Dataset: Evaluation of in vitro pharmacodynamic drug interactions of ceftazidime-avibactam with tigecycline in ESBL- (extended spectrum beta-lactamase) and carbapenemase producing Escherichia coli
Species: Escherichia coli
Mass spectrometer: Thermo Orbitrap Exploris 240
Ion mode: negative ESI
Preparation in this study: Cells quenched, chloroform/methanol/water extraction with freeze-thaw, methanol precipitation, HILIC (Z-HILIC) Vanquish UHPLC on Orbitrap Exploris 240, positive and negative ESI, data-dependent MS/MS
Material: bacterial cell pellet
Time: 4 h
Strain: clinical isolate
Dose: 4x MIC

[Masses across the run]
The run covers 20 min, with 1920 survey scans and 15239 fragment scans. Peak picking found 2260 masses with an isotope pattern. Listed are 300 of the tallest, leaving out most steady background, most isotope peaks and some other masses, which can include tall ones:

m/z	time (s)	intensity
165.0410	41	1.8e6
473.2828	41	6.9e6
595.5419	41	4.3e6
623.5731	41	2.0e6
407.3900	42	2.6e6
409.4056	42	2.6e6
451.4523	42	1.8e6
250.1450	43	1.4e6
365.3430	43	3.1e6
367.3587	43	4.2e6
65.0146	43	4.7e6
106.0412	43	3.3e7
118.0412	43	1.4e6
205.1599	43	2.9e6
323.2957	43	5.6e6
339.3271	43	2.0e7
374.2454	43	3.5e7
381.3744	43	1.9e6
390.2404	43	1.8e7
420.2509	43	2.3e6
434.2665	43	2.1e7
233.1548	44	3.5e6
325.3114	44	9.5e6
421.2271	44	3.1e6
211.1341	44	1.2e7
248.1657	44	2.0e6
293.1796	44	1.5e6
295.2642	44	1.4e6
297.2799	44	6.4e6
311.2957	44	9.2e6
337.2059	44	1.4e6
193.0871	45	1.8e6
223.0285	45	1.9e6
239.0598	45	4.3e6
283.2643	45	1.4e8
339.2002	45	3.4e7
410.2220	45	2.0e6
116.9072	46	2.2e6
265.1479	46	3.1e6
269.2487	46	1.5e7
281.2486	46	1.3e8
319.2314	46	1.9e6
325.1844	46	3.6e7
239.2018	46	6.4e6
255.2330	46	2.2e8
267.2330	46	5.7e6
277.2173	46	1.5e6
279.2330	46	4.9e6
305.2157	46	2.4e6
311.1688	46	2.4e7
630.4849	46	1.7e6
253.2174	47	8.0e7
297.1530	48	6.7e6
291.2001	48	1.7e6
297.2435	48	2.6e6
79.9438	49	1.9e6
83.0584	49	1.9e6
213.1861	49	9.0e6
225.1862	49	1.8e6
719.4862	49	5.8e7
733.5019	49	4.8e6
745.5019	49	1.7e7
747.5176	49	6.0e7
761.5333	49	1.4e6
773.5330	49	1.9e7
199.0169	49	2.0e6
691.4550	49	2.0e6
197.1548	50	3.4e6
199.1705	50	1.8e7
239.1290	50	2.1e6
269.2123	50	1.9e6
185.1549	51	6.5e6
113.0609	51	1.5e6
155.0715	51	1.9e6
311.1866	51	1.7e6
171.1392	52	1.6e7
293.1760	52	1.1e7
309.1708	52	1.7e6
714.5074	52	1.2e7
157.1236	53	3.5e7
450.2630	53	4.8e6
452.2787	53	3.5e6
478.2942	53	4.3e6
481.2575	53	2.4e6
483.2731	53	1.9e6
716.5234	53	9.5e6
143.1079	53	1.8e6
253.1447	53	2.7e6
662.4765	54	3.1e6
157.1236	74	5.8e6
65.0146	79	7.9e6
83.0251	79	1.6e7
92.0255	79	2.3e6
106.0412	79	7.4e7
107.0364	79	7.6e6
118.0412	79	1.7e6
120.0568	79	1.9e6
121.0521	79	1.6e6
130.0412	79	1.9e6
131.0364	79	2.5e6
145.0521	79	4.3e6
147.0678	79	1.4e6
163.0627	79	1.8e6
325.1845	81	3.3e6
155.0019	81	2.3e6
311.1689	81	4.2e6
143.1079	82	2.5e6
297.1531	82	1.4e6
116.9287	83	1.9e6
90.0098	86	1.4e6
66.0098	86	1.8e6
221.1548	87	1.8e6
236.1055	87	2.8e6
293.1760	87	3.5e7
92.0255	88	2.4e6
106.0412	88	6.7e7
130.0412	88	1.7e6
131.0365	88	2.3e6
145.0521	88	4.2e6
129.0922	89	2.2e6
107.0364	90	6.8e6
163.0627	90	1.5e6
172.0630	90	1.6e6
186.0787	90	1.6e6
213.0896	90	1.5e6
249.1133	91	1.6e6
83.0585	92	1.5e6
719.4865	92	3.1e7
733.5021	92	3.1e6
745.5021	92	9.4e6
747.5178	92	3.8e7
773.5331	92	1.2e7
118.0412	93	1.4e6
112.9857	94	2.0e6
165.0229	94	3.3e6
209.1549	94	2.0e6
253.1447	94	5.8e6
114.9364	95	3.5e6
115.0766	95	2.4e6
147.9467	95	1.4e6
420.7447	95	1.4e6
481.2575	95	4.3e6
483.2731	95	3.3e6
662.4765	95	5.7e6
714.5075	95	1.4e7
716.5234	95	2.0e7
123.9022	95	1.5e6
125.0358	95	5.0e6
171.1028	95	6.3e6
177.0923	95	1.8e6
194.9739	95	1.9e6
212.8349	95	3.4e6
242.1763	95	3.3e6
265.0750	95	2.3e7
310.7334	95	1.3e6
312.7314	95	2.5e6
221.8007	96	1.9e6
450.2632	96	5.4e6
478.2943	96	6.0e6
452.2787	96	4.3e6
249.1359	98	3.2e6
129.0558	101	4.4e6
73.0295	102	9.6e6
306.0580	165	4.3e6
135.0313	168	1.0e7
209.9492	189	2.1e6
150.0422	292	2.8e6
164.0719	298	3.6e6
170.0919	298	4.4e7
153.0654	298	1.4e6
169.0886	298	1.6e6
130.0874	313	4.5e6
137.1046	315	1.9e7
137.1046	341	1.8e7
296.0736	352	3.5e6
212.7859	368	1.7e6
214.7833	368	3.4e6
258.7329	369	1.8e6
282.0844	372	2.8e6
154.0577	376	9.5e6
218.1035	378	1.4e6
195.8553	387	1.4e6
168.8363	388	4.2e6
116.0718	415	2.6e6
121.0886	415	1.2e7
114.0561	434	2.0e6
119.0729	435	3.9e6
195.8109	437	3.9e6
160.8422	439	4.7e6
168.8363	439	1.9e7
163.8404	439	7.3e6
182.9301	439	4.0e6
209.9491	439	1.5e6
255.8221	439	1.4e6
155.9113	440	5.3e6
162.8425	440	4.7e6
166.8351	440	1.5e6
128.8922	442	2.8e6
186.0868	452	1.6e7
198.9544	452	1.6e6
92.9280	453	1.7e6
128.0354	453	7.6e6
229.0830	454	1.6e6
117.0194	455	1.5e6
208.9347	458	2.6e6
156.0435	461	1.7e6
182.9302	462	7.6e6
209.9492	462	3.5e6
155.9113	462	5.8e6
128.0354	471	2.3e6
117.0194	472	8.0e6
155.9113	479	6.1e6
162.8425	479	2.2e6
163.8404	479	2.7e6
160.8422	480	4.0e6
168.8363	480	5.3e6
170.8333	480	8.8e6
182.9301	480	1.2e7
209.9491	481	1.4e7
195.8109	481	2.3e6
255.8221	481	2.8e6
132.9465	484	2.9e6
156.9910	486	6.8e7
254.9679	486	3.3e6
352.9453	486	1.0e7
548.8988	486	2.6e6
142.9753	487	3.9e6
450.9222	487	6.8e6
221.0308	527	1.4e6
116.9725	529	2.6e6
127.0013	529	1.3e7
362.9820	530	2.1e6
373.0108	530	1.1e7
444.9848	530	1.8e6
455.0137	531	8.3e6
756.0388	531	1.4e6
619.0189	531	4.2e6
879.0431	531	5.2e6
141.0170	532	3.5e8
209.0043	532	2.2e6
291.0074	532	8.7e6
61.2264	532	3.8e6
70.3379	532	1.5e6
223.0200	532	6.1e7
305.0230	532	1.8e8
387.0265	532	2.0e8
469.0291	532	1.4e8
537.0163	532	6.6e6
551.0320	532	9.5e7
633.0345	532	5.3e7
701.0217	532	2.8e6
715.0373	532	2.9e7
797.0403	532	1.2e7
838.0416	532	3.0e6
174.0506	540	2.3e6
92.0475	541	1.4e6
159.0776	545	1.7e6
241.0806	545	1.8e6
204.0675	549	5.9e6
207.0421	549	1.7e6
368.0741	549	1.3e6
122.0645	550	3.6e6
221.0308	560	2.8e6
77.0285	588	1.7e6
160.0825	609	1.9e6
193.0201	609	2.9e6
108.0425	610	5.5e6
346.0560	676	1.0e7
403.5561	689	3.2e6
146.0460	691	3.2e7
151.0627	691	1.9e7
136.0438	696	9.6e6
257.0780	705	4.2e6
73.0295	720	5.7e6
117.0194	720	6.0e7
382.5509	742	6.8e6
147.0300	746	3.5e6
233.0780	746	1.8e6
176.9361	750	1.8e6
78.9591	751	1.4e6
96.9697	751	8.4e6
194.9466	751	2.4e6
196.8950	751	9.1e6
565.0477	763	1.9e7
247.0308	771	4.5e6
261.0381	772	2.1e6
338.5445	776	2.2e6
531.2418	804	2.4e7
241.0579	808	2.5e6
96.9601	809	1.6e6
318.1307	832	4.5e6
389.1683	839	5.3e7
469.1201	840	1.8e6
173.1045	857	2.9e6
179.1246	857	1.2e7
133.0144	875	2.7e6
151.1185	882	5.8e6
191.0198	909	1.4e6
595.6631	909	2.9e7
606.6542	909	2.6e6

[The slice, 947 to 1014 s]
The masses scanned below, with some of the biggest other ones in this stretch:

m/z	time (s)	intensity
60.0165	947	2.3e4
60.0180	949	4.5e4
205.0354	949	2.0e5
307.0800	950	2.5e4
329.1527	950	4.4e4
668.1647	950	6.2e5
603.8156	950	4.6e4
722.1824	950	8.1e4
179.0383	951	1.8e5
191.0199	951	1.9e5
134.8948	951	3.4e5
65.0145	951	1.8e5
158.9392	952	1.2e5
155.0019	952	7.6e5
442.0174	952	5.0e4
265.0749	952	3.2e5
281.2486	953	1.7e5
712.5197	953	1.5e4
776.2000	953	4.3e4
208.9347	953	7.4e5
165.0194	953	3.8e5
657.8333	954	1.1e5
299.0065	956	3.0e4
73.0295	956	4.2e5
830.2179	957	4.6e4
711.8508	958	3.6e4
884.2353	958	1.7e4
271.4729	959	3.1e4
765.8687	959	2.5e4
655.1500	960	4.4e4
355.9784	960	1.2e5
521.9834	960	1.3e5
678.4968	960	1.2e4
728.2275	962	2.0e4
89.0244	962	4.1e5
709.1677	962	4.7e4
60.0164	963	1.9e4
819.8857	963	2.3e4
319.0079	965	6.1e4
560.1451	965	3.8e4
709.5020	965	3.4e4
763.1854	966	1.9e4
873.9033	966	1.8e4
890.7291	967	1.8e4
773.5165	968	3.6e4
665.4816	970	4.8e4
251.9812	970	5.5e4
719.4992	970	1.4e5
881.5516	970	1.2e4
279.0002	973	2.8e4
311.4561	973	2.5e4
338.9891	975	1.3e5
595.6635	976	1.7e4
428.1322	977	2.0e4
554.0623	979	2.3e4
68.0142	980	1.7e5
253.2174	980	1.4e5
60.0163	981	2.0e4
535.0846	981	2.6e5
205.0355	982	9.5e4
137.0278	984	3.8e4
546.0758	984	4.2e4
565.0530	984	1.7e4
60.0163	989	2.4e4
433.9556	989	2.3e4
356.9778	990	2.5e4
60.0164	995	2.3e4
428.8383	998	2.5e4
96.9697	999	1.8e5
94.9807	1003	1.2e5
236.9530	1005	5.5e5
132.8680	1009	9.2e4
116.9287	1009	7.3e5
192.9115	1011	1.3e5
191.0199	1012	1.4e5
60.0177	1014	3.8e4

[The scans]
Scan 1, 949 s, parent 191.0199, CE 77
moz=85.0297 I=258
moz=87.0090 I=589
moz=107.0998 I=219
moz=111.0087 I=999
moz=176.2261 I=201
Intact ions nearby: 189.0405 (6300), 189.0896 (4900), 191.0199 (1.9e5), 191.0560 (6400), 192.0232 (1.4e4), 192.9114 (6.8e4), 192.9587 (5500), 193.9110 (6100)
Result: Tentatively Citric acid, O=C(O)CC(O)(CC(=O)O)C(=O)O or a related isomer (C6H8O7, [M-H]-). Estimated probability 0.63.
Structure candidates for C6H8O7 [M-H]-, most likely first: Citric acid, O=C(O)CC(O)(CC(=O)O)C(=O)O: 48%; 2-(dioxiran-3-ylmethyl)-2-hydroxybutanedioic acid, O=C(O)CC(O)(CC1OO1)C(=O)O: 12%; Glucaro-1,4-lactone, O=C1OC(C(O)C(=O)O)C(O)C1O: 4%; other: 36%
Peak formulas, by exact mass: 85.0297 C4H5O2-; 87.0090 C3H3O3-; 111.0087 C5H3O3- loss of CH4O4

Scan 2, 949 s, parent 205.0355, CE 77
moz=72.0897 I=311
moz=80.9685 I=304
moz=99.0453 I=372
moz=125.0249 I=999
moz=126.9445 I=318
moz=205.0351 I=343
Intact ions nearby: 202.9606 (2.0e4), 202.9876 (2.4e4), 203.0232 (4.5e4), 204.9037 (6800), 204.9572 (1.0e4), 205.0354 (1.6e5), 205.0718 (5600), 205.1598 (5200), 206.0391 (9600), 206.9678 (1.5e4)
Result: Tentatively 2-methylcitrate, CC(C(=O)O)C(O)(CC(=O)O)C(=O)O (C7H10O7, [M-H]-). Estimated probability 0.51.
Structure candidates for C7H10O7 [M-H]-, most likely first: 2-methylcitrate, CC(C(=O)O)C(O)(CC(=O)O)C(=O)O: 51%; Homocitric acid, O=C(O)CCC(O)(CC(=O)O)C(=O)O: 20%; 3-(carboxymethyl)-3-hydroxypentanedioic acid, O=C(O)CC(O)(CC(=O)O)CC(=O)O: 13%; other: 16%
Peak formulas, by exact mass: 99.0453 C5H7O2-; 125.0249 C6H5O3- loss of CH4O4; 205.0351 precursor

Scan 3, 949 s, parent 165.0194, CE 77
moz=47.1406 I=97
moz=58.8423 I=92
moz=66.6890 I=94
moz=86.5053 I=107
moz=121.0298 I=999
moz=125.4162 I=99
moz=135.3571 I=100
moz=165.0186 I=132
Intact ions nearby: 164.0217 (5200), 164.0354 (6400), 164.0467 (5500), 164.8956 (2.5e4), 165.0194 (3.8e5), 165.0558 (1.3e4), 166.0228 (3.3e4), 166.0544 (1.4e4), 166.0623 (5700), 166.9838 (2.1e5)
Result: Ion C8H5O4-, likely [M-H]- of C8H6O4; structure open. This scan alone may not settle the call. Estimated probability 0.91.
Peak formulas, by exact mass: 121.0298 C7H5O2- loss of CO2; 165.0186 precursor

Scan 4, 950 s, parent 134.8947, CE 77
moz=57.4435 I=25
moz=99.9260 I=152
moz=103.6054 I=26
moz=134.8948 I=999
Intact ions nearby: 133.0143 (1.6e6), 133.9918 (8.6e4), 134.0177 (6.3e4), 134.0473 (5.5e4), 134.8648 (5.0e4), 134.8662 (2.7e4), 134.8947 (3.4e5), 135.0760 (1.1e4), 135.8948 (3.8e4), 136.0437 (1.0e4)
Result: Likely inorganic or metal-containing ion. This scan alone may not settle the call. Estimated probability 0.78.

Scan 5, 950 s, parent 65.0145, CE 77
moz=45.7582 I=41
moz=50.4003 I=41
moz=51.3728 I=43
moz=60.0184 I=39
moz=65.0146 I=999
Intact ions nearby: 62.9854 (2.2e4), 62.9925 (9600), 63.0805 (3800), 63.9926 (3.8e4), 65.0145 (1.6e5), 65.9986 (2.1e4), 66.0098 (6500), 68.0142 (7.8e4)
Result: Ion formula C3HN2-; adduct and structure open. This scan alone may not settle the call.

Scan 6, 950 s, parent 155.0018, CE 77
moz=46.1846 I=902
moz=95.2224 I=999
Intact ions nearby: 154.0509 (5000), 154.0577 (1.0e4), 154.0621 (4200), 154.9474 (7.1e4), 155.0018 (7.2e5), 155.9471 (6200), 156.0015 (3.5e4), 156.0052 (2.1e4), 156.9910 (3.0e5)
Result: Best ion formula, uncertain: C3H7O5S-. This scan alone may not settle the call.

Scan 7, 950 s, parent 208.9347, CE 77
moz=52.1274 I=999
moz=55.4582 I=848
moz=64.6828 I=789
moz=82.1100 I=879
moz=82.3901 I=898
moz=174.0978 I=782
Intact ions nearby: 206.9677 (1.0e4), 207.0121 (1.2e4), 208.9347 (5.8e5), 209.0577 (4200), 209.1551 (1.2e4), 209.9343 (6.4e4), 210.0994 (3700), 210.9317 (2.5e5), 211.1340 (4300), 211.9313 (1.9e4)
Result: Best ion formula, uncertain: C5H3Cl2N2OS-. This scan alone may not settle the call. Much of the strong signal is not assigned to this ion.

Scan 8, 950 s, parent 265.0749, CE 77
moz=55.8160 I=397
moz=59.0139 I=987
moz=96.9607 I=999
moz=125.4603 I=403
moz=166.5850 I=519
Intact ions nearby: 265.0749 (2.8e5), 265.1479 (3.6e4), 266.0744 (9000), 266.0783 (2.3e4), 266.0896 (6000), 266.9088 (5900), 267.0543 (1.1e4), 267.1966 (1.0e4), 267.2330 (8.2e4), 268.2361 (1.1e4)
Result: Ion formula C10H17O6S-; adduct and structure open. This scan alone may not settle the call. Estimated probability 0.91.
Peak formulas, by exact mass: 59.0139 C2H3O2-; 96.9607 HO4S-

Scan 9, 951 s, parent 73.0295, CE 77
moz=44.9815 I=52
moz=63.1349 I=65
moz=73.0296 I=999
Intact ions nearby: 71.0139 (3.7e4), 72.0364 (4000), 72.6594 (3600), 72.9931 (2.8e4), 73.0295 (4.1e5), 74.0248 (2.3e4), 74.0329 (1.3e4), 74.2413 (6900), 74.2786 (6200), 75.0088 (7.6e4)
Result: Ion formula C3H5O2-; adduct and structure open. This scan alone may not settle the call.

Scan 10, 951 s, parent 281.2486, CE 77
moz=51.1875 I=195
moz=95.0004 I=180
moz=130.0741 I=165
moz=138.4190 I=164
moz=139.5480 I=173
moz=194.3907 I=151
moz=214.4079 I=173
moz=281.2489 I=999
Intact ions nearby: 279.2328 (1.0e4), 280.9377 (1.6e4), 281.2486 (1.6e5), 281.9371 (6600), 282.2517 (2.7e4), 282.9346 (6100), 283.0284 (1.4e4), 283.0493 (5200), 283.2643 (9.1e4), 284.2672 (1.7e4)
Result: Ion formula C18H33O2-; adduct and structure open. This scan alone may not settle the call. Much of the strong signal is not assigned to this ion.

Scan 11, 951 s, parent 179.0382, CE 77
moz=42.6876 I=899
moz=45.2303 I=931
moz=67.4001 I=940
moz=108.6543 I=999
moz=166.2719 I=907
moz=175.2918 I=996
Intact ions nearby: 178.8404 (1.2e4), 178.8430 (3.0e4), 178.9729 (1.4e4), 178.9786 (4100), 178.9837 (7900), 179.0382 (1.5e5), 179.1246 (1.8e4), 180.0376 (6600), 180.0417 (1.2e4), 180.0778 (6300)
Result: Likely inorganic or metal-containing ion. This scan alone may not settle the call. Estimated probability 0.78.

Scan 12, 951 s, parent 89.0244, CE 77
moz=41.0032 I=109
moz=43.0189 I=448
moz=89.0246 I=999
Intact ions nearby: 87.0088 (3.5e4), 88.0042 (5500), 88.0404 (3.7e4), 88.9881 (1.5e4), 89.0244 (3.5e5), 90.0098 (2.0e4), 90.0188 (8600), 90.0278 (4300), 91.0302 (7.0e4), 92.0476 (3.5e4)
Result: Ion formula C3H5O3-; adduct and structure open. Estimated probability 1.00.
Peak formulas, by exact mass: 41.0032 C2HO- loss of CH4O2; 43.0189 C2H3O- loss of CH2O2; 89.0246 precursor

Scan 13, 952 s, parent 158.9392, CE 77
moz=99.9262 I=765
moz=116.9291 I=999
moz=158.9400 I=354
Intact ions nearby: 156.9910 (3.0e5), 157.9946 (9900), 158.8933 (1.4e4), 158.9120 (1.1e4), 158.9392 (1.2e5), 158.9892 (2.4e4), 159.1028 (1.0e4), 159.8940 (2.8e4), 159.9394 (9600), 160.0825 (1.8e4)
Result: Likely metal adduct ion. This scan alone may not settle the call. Estimated probability 0.80.

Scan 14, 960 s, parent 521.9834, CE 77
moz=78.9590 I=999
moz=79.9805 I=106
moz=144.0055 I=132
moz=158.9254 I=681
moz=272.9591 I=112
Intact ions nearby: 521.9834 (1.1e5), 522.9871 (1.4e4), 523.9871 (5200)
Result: Tentatively Guanosine triphosphate, Nc1nc2c(ncn2C2OC(COP(=O)(O)OP(=O)(O)OP(=O)(O)O)C(O)C2O)c(=O)[nH]1 or a related isomer (C10H16N5O14P3, [M-H]-). Estimated probability 0.52.
Structure candidates for C10H16N5O14P3 [M-H]-, most likely first: Guanosine triphosphate, Nc1nc2c(ncn2C2OC(COP(=O)(O)OP(=O)(O)OP(=O)(O)O)C(O)C2O)c(=O)[nH]1: 41%; Nc1nc2c([nH]c(=O)n2C2CC(O)C(COP(=O)(O)OP(=O)(O)OP(=O)(O)O)O2)c(=O)[nH]1: 7%; N=c1c2ncn(C3OC(COP(=O)(O)OP(=O)(O)OP(=O)(O)O)C(O)C3O)c2ncn1O: 4%; other: 48%
Peak formulas, by exact mass: 78.9590 O3P-; 144.0055 C3H2N3O4-

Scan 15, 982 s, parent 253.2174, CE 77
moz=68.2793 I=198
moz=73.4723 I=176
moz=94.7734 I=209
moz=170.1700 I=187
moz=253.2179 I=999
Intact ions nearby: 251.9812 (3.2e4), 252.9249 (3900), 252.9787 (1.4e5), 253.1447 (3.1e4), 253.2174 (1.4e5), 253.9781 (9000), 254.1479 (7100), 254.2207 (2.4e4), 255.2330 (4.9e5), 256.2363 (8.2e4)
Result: Ion formula C16H29O2-; adduct and structure open. This scan alone may not settle the call. The spectrum may be mixed.

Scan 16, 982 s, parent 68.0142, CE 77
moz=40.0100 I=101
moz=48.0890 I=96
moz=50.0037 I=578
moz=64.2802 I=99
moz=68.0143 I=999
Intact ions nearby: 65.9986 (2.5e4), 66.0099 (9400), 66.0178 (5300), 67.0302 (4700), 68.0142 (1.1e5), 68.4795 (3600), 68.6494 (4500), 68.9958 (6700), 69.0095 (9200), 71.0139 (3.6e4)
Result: Ion C3H2NO-, likely [M-H]- of C3H3NO; structure open. Estimated probability 0.90.
Peak formulas, by exact mass: 50.0037 C3N- loss of H2O; 68.0143 precursor

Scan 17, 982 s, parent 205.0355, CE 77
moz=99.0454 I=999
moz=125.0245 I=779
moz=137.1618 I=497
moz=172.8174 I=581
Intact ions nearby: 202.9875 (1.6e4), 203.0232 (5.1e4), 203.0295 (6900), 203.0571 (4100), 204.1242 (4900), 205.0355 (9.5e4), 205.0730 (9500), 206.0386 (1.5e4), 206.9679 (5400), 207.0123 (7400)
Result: Ion C7H9O7-, likely [M-H]- of C7H10O7; structure open. Estimated probability 0.84.
Structure candidates for C7H10O7 [M-H]-, most likely first: Homocitric acid, O=C(O)CCC(O)(CC(=O)O)C(=O)O: 37%; 3-(carboxymethyl)-3-hydroxypentanedioic acid, O=C(O)CC(O)(CC(=O)O)CC(=O)O: 18%; 2-methylisocitrate, CC(O)(C(=O)O)C(CC(=O)O)C(=O)O: 13%; other: 32%
Peak formulas, by exact mass: 99.0454 C5H7O2-; 125.0245 C6H5O3- loss of CH4O4

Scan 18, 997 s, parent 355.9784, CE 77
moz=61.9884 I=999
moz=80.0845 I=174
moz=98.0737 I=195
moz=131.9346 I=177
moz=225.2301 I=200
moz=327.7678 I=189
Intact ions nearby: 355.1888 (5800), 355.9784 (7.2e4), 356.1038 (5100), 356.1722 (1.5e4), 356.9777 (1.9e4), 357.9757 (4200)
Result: Formula candidates: C9H11ClN3O6S2-, score 0.35. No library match.

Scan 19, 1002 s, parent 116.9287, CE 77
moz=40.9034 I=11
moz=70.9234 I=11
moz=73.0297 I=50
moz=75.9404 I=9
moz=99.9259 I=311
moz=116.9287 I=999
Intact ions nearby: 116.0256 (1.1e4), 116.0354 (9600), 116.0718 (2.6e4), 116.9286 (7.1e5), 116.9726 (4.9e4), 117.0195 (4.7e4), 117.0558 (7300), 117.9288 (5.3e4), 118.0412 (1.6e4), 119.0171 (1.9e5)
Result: Likely inorganic or metal-containing ion. Estimated probability 0.65.

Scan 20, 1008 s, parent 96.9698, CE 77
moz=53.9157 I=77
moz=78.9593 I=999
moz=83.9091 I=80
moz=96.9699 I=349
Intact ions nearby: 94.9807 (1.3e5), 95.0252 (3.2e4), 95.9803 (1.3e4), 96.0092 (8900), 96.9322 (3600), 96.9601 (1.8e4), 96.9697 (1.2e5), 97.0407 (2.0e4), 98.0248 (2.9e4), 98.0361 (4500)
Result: Best ion formula, uncertain: CH2ClO3-. Estimated probability 0.83.
Structure candidates for CH3ClO3 [M-H]-, most likely first: chloromethanetriol, OC(O)(O)Cl: 37%; other: 63%
Peak formulas, by exact mass: 78.9593 CClO2- loss of H2O; 96.9699 precursor

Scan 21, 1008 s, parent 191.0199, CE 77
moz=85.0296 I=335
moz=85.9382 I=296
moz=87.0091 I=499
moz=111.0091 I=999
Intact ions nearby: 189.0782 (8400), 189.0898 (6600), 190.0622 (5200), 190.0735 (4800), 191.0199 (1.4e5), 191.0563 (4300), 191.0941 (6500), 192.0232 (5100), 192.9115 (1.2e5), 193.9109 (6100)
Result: Tentatively Citric acid, O=C(O)CC(O)(CC(=O)O)C(=O)O or a related isomer (C6H8O7, [M-H]-). Estimated probability 0.69.
Structure candidates for C6H8O7 [M-H]-, most likely first: Citric acid, O=C(O)CC(O)(CC(=O)O)C(=O)O: 48%; 2-(dioxiran-3-ylmethyl)-2-hydroxybutanedioic acid, O=C(O)CC(O)(CC1OO1)C(=O)O: 11%; Glucaro-1,4-lactone, O=C1OC(C(O)C(=O)O)C(O)C1O: 3%; other: 38%
Peak formulas, by exact mass: 85.0296 C4H5O2-; 87.0091 C3H3O3-; 111.0091 C5H3O3- loss of CH4O4

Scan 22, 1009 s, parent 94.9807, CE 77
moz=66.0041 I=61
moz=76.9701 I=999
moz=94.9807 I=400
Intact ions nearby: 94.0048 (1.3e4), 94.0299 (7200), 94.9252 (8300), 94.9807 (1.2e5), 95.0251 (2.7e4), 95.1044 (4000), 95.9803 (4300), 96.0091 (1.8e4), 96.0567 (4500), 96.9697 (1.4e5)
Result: Ion formula CH3O3S-; adduct and structure open. This scan alone may not settle the call. Estimated probability 0.93.
Structure candidates for CH4O3S [M-H]-, most likely first: C=S(=O)(O)O: 11%; Methanesulfonic acid, CS(=O)(=O)O: 6%; hydroxymethanesulfinic acid, O=S(O)CO: 3%; other: 80%
Peak formulas, by exact mass: 76.9701 CHO2S- loss of H2O; 94.9807 precursor

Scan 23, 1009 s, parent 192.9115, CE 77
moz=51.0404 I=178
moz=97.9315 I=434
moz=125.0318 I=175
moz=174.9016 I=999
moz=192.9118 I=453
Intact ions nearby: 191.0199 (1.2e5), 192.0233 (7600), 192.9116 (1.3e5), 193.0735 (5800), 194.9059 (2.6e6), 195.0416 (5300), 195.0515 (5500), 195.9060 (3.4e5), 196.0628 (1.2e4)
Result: Likely inorganic or metal-containing ion. Estimated probability 0.80.

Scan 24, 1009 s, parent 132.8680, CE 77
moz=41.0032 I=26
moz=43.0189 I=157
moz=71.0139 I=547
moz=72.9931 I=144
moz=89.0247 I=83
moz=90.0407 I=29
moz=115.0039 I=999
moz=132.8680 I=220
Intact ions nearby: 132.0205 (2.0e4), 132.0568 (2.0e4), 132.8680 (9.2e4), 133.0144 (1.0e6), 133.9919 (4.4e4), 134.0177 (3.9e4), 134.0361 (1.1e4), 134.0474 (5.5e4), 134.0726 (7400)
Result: Formula: undetermined. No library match. The spectrum may be mixed.

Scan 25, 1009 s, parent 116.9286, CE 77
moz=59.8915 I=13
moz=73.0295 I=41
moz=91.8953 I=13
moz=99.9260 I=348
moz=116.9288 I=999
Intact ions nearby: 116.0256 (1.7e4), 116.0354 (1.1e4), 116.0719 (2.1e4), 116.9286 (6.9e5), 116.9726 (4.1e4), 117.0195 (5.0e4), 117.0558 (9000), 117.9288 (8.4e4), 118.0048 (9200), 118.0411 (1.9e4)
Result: Likely inorganic or metal-containing ion. Estimated probability 0.65.

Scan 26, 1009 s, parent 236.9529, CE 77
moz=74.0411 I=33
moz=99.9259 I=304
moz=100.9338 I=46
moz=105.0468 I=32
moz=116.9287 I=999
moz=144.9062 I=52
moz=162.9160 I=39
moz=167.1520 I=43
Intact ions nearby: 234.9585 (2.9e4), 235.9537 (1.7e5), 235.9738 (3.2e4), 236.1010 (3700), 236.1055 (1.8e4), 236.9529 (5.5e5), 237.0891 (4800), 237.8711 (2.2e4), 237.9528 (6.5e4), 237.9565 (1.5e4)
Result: Likely inorganic or metal-containing ion. This scan alone may not settle the call. Estimated probability 0.78.

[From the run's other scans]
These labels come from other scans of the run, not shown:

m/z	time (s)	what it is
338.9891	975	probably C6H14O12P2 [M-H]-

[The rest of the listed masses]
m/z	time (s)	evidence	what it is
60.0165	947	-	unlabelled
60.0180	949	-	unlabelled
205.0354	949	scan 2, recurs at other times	tentatively 2-methylcitrate, C7H10O7 [M-H]- (perhaps background, or a peak's tail)
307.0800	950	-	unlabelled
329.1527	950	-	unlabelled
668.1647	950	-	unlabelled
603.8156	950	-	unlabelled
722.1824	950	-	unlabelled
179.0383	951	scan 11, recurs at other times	probably an inorganic or metal-containing ion (perhaps background, or a peak's tail)
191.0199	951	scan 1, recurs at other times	tentatively Citric acid or an isomer, C6H8O7 [M-H]- (perhaps background, or a peak's tail)
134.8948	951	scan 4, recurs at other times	probably an inorganic or metal-containing ion (perhaps background, or a peak's tail)
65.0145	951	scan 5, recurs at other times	probably C3HN2- (perhaps background, or a peak's tail)
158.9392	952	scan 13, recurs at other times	probably a metal adduct ion (perhaps background, or a peak's tail)
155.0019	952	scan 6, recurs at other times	tentatively C3H7O5S- (perhaps background, or a peak's tail)
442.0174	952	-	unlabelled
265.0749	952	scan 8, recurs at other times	probably C10H17O6S- (perhaps background, or a peak's tail)
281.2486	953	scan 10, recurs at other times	probably C18H33O2- (the spectrum may be mixed) (perhaps background, or a peak's tail)
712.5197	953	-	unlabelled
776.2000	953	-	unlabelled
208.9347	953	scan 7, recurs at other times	tentatively C5H3Cl2N2OS- (the spectrum may be mixed) (perhaps background, or a peak's tail)
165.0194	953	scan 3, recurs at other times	probably C8H6O4 [M-H]- (perhaps background, or a peak's tail)
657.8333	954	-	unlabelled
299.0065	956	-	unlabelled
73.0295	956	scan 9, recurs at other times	probably C3H5O2- (perhaps background, or a peak's tail)
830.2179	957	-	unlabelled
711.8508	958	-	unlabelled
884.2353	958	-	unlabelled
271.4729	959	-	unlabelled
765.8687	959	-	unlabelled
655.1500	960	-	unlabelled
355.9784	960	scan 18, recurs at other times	unlabelled (perhaps background, or a peak's tail)
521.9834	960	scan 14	tentatively Guanosine triphosphate or an isomer, C10H16N5O14P3 [M-H]-
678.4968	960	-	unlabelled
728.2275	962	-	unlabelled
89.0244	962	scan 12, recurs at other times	C3H5O3- (perhaps background, or a peak's tail)
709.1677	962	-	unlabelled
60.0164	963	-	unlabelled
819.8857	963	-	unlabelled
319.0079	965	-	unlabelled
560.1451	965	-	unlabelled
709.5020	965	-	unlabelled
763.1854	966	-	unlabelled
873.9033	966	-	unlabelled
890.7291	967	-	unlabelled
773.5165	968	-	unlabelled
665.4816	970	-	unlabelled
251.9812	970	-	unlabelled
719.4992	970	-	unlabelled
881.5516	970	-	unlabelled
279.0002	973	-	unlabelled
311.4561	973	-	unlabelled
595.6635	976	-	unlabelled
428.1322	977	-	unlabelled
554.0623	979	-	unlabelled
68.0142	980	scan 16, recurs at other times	probably C3H3NO [M-H]- (perhaps background, or a peak's tail)
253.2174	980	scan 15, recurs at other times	probably C16H29O2- (the spectrum may be mixed) (perhaps background, or a peak's tail)
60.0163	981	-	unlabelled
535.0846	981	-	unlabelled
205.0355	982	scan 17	probably C7H10O7 [M-H]-
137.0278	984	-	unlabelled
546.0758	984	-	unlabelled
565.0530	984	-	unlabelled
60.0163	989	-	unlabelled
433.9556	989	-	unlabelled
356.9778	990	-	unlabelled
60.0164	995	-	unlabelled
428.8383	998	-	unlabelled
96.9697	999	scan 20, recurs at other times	tentatively CH2ClO3- (perhaps background, or a peak's tail)
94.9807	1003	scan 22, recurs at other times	probably CH3O3S- (perhaps background, or a peak's tail)
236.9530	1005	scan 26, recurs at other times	probably an inorganic or metal-containing ion (perhaps background, or a peak's tail)
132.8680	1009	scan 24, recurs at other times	unlabelled (perhaps background, or a peak's tail)
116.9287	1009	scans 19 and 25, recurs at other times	probably an inorganic or metal-containing ion (perhaps background, or a peak's tail)
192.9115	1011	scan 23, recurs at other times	probably an inorganic or metal-containing ion (perhaps background, or a peak's tail)
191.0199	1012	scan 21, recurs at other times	tentatively Citric acid or an isomer, C6H8O7 [M-H]- (perhaps background, or a peak's tail)
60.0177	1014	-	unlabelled